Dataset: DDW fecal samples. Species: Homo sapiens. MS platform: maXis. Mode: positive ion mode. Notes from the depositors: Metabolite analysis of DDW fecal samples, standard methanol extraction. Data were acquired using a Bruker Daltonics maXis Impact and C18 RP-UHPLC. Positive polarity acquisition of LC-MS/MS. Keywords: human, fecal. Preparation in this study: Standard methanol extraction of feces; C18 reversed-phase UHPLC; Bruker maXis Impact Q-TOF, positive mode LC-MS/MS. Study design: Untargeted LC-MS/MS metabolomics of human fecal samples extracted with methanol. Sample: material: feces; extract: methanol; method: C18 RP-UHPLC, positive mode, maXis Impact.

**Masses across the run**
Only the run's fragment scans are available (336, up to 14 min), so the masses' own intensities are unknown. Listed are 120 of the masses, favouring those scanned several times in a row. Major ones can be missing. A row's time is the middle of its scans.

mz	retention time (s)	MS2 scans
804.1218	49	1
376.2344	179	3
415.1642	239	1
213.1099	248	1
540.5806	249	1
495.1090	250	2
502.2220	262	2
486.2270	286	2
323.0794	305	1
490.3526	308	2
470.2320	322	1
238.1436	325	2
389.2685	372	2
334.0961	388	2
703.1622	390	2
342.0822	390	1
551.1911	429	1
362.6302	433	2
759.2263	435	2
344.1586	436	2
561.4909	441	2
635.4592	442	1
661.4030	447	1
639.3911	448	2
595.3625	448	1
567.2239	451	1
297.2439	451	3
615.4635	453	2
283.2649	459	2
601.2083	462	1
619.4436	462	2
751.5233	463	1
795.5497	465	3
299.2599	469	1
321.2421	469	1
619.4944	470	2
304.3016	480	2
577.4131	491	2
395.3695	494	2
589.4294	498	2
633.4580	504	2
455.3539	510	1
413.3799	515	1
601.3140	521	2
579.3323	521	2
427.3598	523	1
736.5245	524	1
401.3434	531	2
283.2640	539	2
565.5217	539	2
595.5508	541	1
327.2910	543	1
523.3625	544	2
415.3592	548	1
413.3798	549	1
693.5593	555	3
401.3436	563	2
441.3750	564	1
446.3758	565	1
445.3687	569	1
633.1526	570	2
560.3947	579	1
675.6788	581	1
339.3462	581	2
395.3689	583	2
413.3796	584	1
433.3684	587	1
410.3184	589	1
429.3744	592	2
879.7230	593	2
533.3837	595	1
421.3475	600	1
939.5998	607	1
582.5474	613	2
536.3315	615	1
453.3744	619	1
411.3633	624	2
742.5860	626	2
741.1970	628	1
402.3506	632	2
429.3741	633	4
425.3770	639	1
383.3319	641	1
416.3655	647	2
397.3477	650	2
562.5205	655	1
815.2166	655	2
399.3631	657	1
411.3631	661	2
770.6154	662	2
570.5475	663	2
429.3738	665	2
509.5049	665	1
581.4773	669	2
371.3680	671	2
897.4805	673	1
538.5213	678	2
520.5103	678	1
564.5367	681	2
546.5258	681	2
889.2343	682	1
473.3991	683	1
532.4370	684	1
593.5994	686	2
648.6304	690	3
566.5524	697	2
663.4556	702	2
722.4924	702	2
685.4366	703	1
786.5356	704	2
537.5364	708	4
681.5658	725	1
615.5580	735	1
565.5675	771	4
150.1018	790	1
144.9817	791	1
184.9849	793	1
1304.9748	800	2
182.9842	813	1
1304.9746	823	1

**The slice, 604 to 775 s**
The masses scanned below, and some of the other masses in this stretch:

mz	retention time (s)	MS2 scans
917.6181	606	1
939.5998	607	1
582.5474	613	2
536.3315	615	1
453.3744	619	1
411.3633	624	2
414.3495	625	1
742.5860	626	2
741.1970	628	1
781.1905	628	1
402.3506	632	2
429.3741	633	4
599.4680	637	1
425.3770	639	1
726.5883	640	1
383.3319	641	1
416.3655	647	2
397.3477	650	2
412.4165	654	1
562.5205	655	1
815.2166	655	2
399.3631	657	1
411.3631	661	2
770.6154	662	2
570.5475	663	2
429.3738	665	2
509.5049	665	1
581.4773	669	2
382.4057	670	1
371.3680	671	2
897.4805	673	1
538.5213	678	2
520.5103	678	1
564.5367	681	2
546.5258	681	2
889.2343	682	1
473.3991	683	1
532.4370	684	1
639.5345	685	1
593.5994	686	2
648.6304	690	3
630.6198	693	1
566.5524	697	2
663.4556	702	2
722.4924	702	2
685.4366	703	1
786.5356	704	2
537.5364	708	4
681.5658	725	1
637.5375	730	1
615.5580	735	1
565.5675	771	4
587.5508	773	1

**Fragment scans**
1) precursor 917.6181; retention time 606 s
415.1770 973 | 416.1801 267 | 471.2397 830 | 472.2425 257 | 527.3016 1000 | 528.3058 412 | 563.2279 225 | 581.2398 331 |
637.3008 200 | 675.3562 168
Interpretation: [M+H]+ of C56H84O10; best candidate, uncertain: CC(C)(C)c1cc(CCC(=O)OCC(CO)(COC(=O)CCc2cc(C(C)(C)C)c(O)c(C(C)(C)C)c2)COC(=O)CCc2cc(C(C)(C)C)c(O)c(C(C)(C)C)c2)cc(C(C)(C)C)c1O. This scan alone may not settle the call.
Annotated peaks: 415.1770 C23H27O7+; 471.2397 C27H35O7+; 527.3016 C31H43O7+; 563.2279 C32H35O9+; 581.2398 C32H37O10+; 637.3008 C36H45O10+; 675.3562 C40H51O9+
Possible structures for C56H84O10 [M+H]+ (probability): CC(C)(C)c1cc(CCC(=O)OCC(CO)(COC(=O)CCc2cc(C(C)(C)C)c(O)c(C(C)(C)C)c2)COC(=O)CCc2cc(C(C)(C)C)c(O)c(C(C)(C)C)c2)cc(C(C)(C)C)c1O: 60%; none of these: 40%

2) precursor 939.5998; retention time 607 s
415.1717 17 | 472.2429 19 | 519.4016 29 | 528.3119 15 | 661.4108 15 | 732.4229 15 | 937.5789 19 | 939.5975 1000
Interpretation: Appears at about the same time as scan 1, and the two masses fit one molecule, C56H84O10, as [M+H]+ there and [M+Na]+ here. [M+Na]+ of C56H84O10; best candidate, uncertain: CC(C)(C)c1cc(CCC(=O)OCC(CO)(COC(=O)CCc2cc(C(C)(C)C)c(O)c(C(C)(C)C)c2)COC(=O)CCc2cc(C(C)(C)C)c(O)c(C(C)(C)C)c2)cc(C(C)(C)C)c1O. This ion alone may not settle the call.
Annotated peaks: 528.3119 C31H44O7+•; 939.5975 precursor

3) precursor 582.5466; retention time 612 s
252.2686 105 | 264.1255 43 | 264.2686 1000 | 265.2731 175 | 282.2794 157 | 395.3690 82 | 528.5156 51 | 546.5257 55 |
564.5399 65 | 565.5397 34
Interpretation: Tentatively the lipid Cer 36:1;O3 (C36H71NO4, [M+H]+).
Annotated peaks: 252.2686 C17H34N+; 264.2686 C18H34N+; 282.2794 C18H36NO+; 528.5156 C36H66NO+ (loss of 3 H2O); 546.5257 C36H68NO2+ (loss of 2 H2O)

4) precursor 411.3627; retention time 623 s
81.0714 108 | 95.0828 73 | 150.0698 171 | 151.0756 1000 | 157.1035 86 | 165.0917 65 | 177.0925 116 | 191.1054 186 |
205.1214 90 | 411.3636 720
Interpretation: Best ion formula, uncertain: C29H47O+. This ion alone may not settle the call. Some main peaks are unassigned, so the spectrum may be mixed.

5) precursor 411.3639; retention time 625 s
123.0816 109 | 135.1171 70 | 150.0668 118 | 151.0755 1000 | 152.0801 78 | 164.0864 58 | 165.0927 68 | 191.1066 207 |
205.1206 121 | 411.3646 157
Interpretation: Best ion formula, uncertain: C29H47O+. This ion alone may not settle the call. Some main peaks are unassigned, so the spectrum may be mixed.

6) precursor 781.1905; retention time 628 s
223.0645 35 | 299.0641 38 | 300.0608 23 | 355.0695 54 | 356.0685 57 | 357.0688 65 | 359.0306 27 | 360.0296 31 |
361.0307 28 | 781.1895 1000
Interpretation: Reads as siloxane background ion.

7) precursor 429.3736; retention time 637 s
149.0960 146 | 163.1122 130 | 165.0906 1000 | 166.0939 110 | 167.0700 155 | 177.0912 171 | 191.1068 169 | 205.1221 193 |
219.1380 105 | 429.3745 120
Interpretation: Best ion formula, uncertain: C29H49O2+.
Annotated peaks: 149.0960 C10H13O+; 163.1122 C11H15O+; 165.0906 C10H13O2+; 177.0912 C11H13O2+; 191.1068 C12H15O2+; 205.1221 C13H17O2+; 219.1380 C14H19O2+; 429.3745 precursor

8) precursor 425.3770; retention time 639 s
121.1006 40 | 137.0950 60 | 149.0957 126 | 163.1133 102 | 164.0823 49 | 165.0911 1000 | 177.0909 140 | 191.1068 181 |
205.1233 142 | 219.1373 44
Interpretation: Tentative formulas, best first: C25H49N2O3+, score 0.14.

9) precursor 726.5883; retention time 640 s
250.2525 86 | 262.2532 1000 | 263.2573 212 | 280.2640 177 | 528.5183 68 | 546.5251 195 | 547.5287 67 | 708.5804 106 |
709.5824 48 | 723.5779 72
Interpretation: Tentatively the lipid HexCer 36:2;O2 (C42H79NO8, [M+H]+).
Annotated peaks: 250.2525 C17H32N+; 262.2532 C18H32N+; 280.2640 C18H34NO+; 546.5251 C36H68NO2+ (loss of C6H12O6); 708.5804 C42H78NO7+ (loss of H2O)

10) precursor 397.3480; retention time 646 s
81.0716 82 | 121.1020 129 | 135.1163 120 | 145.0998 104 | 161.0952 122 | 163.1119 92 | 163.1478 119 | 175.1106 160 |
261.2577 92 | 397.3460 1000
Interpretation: Ion C28H45O+, likely [M+H]+ of C28H44O; structure open. Class: Steroids and steroid derivatives.
Annotated peaks: 121.1020 C9H13+; 135.1163 C10H15+; 161.0952 C11H13O+; 163.1119 C11H15O+; 163.1478 C12H19+; 175.1106 C12H15O+; 261.2577 C19H33+ (loss of C9H12O); 397.3460 precursor
Possible structures for C28H44O [M+H]+ (probability): CC(C)C(C)CCC(C)C1CCC2C3C=CC4=CC(=O)CCC4(C)C3CCC12C (in silico): 8%; CCC(C)CCCC(C)C1CCC2C3=CCC4=CC(=O)CCC4(C)C3CCC21C: 7%; campesta-3,5-dien-7-one, CC(C)C(C)CCC(C)C1CCC2C3C(=O)C=C4C=CCCC4(C)C3CCC12C: 6%; none of these: 79%

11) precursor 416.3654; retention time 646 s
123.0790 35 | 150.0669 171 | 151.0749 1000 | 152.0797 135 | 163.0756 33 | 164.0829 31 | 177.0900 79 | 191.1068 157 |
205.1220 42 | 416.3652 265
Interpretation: Tentative formulas, best first: C26H46N3O+, score 0.33.

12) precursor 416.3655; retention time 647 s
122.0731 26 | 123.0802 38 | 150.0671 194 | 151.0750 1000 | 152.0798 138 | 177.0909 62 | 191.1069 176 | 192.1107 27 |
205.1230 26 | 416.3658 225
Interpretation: Tentative formulas, best first: C26H46N3O+, score 0.25.

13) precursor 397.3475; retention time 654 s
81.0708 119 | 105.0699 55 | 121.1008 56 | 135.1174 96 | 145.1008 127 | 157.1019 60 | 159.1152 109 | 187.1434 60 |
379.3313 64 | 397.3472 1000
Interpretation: [M+H]+ of C28H44O; best candidate, uncertain: Ergosterol, CC(C)C(C)C=CC(C)C1CCC2C3=CC=C4CC(O)CCC4(C)C3CCC21C. Class: Steroids and steroid derivatives.
Annotated peaks: 81.0708 C6H9+; 105.0699 C8H9+; 121.1008 C9H13+; 135.1174 C10H15+; 145.1008 C11H13+; 157.1019 C12H13+; 397.3472 precursor
Possible structures for C28H44O [M+H]+ (probability): Ergosterol, CC(C)C(C)C=CC(C)C1CCC2C3=CC=C4CC(O)CCC4(C)C3CCC21C: 58%; Vitamin D2, C=C1CCC(O)CC1=CC=C1CCCC2(C)C1CCC2C(C)C=CC(C)C(C)C: 8%; CC(CC1CCCCC1)C1CCC2C3=CC=C4CC(O)CCC4(C)C3CCC21C: 7%; CC(C)C(C)C=CC(C)C1CCC2C3CCC4CC=CCC4(C)C3C(=O)CC12C: 4%; none of these: 23%

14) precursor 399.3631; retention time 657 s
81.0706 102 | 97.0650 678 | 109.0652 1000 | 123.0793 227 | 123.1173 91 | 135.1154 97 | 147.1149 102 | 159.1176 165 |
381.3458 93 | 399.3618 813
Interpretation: [M+H]+ of C28H46O; best candidate, uncertain: campest-4-en-3-one, CC(C)C(C)CCC(C)C1CCC2C3CCC4=CC(=O)CCC4(C)C3CCC12C. Class: Steroids and steroid derivatives.
Annotated peaks: 81.0706 C6H9+; 97.0650 C6H9O+; 109.0652 C7H9O+; 123.1173 C9H15+; 159.1176 C12H15+; 399.3618 precursor
Possible structures for C28H46O [M+H]+ (probability): campest-4-en-3-one, CC(C)C(C)CCC(C)C1CCC2C3CCC4=CC(=O)CCC4(C)C3CCC12C: 67%; CCC(C)CCCC(C)C1CCC2C3CCC4=CC(=O)CCC4(C)C3CCC12C: 3%; none of these: 30%

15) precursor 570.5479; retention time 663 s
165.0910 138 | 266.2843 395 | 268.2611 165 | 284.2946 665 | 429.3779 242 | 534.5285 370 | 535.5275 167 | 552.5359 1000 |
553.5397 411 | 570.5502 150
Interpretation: Tentatively the lipid Cer 35:0;O3 (C35H71NO4, [M+H]+).
Annotated peaks: 165.0910 C10H13O2+; 266.2843 C18H36N+; 284.2946 C18H38NO+; 552.5359 C35H70NO3+ (loss of H2O); 570.5502 precursor

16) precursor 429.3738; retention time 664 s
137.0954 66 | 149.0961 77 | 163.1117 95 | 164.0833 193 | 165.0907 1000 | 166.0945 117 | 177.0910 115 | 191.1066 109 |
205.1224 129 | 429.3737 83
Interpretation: Ion C29H49O2+, likely [M+H]+ of C29H48O2; structure open. Class: Prenol lipids.
Annotated peaks: 137.0954 C9H13O+; 149.0961 C10H13O+; 163.1117 C11H15O+; 164.0833 C10H12O2+•; 165.0907 C10H13O2+; 177.0910 C11H13O2+; 191.1066 C12H15O2+; 205.1224 C13H17O2+; 429.3737 precursor

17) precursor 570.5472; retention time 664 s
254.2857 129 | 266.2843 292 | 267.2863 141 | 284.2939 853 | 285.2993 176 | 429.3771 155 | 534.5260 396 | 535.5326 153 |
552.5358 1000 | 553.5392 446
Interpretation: Tentatively the lipid Cer 35:0;O3 (C35H71NO4, [M+H]+).
Annotated peaks: 254.2857 C17H36N+; 266.2843 C18H36N+; 284.2939 C18H38NO+; 534.5260 C35H68NO2+ (loss of 2 H2O); 552.5358 C35H70NO3+ (loss of H2O)

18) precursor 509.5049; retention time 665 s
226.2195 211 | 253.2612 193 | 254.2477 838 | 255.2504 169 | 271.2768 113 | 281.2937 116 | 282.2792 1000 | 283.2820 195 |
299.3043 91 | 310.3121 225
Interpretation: Tentatively N-[2-(tetradecanoylamino)ethyl]hexadecanamide, CCCCCCCCCCCCCCCC(=O)NCCNC(=O)CCCCCCCCCCCCC or a related isomer (C32H64N2O2, [M+H]+). Class: Fatty Acyls.
Annotated peaks: 254.2477 C16H32NO+; 281.2937 C18H37N2+; 282.2792 C18H36NO+; 299.3043 C18H39N2O+; 310.3121 C20H40NO+ (loss of C12H25NO)

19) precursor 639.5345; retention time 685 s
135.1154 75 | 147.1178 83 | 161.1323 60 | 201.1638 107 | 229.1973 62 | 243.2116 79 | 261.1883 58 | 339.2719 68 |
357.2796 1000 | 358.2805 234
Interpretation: Best ion formula, uncertain: C42H71O4+. Class: Steroids and steroid derivatives.
Annotated peaks: 147.1178 C11H15+; 161.1323 C12H17+; 201.1638 C15H21+; 243.2116 C18H27+; 357.2796 C24H37O2+

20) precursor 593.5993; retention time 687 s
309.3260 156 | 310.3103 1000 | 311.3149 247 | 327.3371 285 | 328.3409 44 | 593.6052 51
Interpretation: [M+H]+ of C38H76N2O2; probably CCCCCCCCCCCCCCCCCC(=O)NCCNC(=O)CCCCCCCCCCCCCCCCC or a near isomer. Class: Fatty Acyls.
Annotated peaks: 309.3260 C20H41N2+; 310.3103 C20H40NO+; 327.3371 C20H43N2O+

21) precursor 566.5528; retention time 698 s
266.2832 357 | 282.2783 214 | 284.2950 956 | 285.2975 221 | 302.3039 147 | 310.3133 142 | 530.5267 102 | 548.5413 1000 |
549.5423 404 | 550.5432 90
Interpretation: Tentatively the lipid Cer 36:1;O2 (C36H71NO3, [M+H]+).
Annotated peaks: 266.2832 C18H36N+; 282.2783 C18H36NO+; 284.2950 C18H38NO+; 302.3039 C18H40NO2+; 530.5267 C36H68NO+ (loss of 2 H2O); 548.5413 C36H70NO2+ (loss of H2O)

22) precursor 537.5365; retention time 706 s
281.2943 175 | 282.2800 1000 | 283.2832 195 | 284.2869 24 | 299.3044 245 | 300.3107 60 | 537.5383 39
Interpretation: Tentatively N-[2-(hexadecanoylamino)ethyl]hexadecanamide, CCCCCCCCCCCCCCCC(=O)NCCNC(=O)CCCCCCCCCCCCCCC or a related isomer (C34H68N2O2, [M+H]+). Class: Fatty Acyls.
Annotated peaks: 281.2943 C18H37N2+; 282.2800 C18H36NO+; 299.3044 C18H39N2O+; 537.5383 precursor

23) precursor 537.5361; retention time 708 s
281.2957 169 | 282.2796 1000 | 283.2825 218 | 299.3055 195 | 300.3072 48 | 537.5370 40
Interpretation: Tentatively N-[2-(hexadecanoylamino)ethyl]hexadecanamide, CCCCCCCCCCCCCCCC(=O)NCCNC(=O)CCCCCCCCCCCCCCC or a related isomer (C34H68N2O2, [M+H]+).
Annotated peaks: 281.2957 C18H37N2+; 282.2796 C18H36NO+; 299.3055 C18H39N2O+; 537.5370 precursor

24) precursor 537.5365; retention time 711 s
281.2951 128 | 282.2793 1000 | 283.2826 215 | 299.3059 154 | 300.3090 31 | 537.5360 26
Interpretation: Tentatively N-[2-(hexadecanoylamino)ethyl]hexadecanamide, CCCCCCCCCCCCCCCC(=O)NCCNC(=O)CCCCCCCCCCCCCCC or a related isomer (C34H68N2O2, [M+H]+). Class: Fatty Acyls.
Annotated peaks: 281.2951 C18H37N2+; 282.2793 C18H36NO+; 299.3059 C18H39N2O+; 537.5360 precursor

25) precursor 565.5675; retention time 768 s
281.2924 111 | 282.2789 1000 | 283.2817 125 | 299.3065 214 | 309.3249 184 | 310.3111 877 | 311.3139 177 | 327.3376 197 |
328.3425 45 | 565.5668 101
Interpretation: [M+H]+ of C36H72N2O2; probably N-[2-(hexadecanoylamino)ethyl]octadecanamide, CCCCCCCCCCCCCCCCCC(=O)NCCNC(=O)CCCCCCCCCCCCCCC or a near isomer. Class: Fatty Acyls.
Annotated peaks: 282.2789 C18H36NO+; 299.3065 C18H39N2O+; 309.3249 C20H41N2+; 310.3111 C20H40NO+; 327.3376 C20H43N2O+; 565.5668 precursor

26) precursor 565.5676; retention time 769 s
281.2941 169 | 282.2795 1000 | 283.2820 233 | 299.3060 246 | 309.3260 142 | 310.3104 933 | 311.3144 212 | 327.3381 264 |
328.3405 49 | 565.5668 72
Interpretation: [M+H]+ of C36H72N2O2; probably N-[2-(hexadecanoylamino)ethyl]octadecanamide, CCCCCCCCCCCCCCCCCC(=O)NCCNC(=O)CCCCCCCCCCCCCCC or a near isomer. Class: Fatty Acyls.
Annotated peaks: 281.2941 C18H37N2+; 282.2795 C18H36NO+; 299.3060 C18H39N2O+; 309.3260 C20H41N2+; 310.3104 C20H40NO+; 327.3381 C20H43N2O+; 565.5668 precursor

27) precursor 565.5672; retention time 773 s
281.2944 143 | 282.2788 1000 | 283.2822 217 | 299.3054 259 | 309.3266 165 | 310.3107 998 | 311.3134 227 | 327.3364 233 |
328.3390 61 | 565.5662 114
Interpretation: [M+H]+ of C36H72N2O2; probably N-[2-(hexadecanoylamino)ethyl]octadecanamide, CCCCCCCCCCCCCCCCCC(=O)NCCNC(=O)CCCCCCCCCCCCCCC or a near isomer. Class: Fatty Acyls.
Annotated peaks: 281.2944 C18H37N2+; 282.2788 C18H36NO+; 299.3054 C18H39N2O+; 309.3266 C20H41N2+; 310.3107 C20H40NO+; 327.3364 C20H43N2O+; 565.5662 precursor

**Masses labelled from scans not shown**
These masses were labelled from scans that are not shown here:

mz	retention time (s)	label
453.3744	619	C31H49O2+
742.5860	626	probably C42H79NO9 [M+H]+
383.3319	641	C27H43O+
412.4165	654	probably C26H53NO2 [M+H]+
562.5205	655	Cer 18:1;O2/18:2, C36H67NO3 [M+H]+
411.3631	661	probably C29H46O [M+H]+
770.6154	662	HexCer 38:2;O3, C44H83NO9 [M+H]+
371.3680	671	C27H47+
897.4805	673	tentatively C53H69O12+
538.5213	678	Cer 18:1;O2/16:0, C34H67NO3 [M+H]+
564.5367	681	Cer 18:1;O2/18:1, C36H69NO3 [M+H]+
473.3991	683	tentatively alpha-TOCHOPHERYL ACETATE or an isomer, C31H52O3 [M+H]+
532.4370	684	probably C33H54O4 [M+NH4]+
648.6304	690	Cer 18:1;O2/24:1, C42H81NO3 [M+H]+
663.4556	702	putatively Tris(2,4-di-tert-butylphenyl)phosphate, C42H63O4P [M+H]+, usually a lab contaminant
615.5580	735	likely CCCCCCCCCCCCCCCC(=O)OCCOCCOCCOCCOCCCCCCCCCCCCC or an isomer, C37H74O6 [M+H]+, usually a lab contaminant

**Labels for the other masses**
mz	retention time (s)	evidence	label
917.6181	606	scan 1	tentatively CC(C)(C)c1cc(CCC(=O)OCC(CO)(COC(=O)CCc2cc(C(C)(C)C)c(O)c(C(C)(C)C)c2)COC(=O)CCc2cc(C(C)(C)C)c(O)c(C(C)(C)C)c2)cc(C(C)(C)C)c1O, C56H84O10 [M+H]+, usually a lab contaminant
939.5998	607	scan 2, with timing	probably [M+Na]+ of the molecule that gives 917.6181 (C56H84O10), usually a lab contaminant
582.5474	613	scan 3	tentatively Cer 36:1;O3, C36H71NO4 [M+H]+
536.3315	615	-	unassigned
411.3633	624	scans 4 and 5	tentatively C29H47O+ (the spectrum may be mixed)
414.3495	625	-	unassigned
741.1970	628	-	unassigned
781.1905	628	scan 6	probably a siloxane background ion
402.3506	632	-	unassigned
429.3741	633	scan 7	tentatively C29H49O2+
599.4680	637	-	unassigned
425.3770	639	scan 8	unassigned
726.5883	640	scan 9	tentatively HexCer 36:2;O2, C42H79NO8 [M+H]+
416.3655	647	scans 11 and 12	unassigned
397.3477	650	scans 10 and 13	tentatively Ergosterol, C28H44O [M+H]+
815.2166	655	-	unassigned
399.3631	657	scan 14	tentatively campest-4-en-3-one, C28H46O [M+H]+
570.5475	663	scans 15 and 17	tentatively Cer 35:0;O3, C35H71NO4 [M+H]+
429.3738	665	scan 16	probably C29H48O2 [M+H]+
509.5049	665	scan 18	tentatively N-[2-(tetradecanoylamino)ethyl]hexadecanamide or an isomer, C32H64N2O2 [M+H]+, usually a lab contaminant
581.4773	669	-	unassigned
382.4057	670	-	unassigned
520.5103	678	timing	probably [M+H-H2O]+ of the molecule that gives 538.5213 (Cer 18:1;O2/16:0)
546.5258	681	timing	probably [M+H-H2O]+ of the molecule that gives 564.5367 (Cer 18:1;O2/18:1)
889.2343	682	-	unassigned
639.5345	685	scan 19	tentatively C42H71O4+
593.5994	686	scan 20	likely CCCCCCCCCCCCCCCCCC(=O)NCCNC(=O)CCCCCCCCCCCCCCCCC or an isomer, C38H76N2O2 [M+H]+, usually a lab contaminant
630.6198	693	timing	probably [M+H-H2O]+ of the molecule that gives 648.6304 (Cer 18:1;O2/24:1)
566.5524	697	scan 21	tentatively Cer 36:1;O2, C36H71NO3 [M+H]+
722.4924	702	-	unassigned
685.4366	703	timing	probably [M+Na]+ of the molecule that gives 663.4556 (putatively Tris(2,4-di-tert-butylphenyl)phosphate), usually a lab contaminant
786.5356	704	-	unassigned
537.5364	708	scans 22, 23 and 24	tentatively N-[2-(hexadecanoylamino)ethyl]hexadecanamide or an isomer, C34H68N2O2 [M+H]+, usually a lab contaminant
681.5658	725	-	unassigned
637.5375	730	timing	probably [M+Na]+ of the molecule that gives 615.5580 (C37H74O6), usually a lab contaminant
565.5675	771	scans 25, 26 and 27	likely N-[2-(hexadecanoylamino)ethyl]octadecanamide or an isomer, C36H72N2O2 [M+H]+, usually a lab contaminant
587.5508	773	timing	probably [M+Na]+ of the molecule that gives 565.5675 (likely N-[2-(hexadecanoylamino)ethyl]octadecanamide or an isomer), usually a lab contaminant

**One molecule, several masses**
- At 606 s, 2 masses probably come from one molecule, tentatively CC(C)(C)c1cc(CCC(=O)OCC(CO)(COC(=O)CCc2cc(C(C)(C)C)c(O)c(C(C)(C)C)c2)COC(=O)CCc2cc(C(C)(C)C)c(O)c(C(C)(C)C)c2)cc(C(C)(C)C)c1O (C56H84O10), usually a lab contaminant: 917.6181 [M+H]+ and 939.5998 [M+Na]+.
- At 678 s, 2 masses probably come from one molecule, Cer 18:1;O2/16:0 (C34H67NO3): 538.5213 [M+H]+ and 520.5103 [M+H-H2O]+.
- At 681 s, 2 masses probably come from one molecule, Cer 18:1;O2/18:1 (C36H69NO3): 564.5367 [M+H]+ and 546.5258 [M+H-H2O]+.
- At 690 s, 2 masses probably come from one molecule, Cer 18:1;O2/24:1 (C42H81NO3): 648.6304 [M+H]+ and 630.6198 [M+H-H2O]+.
- At 702 s, 2 masses probably come from one molecule, putatively Tris(2,4-di-tert-butylphenyl)phosphate (C42H63O4P), usually a lab contaminant: 663.4556 [M+H]+ and 685.4366 [M+Na]+.
- At 735 s, 2 masses probably come from one molecule, likely CCCCCCCCCCCCCCCC(=O)OCCOCCOCCOCCOCCCCCCCCCCCCC or an isomer (C37H74O6), usually a lab contaminant: 615.5580 [M+H]+ and 637.5375 [M+Na]+.
- At 771 s, 2 masses probably come from one molecule, likely N-[2-(hexadecanoylamino)ethyl]octadecanamide or an isomer (C36H72N2O2), usually a lab contaminant: 565.5675 [M+H]+ and 587.5508 [M+Na]+.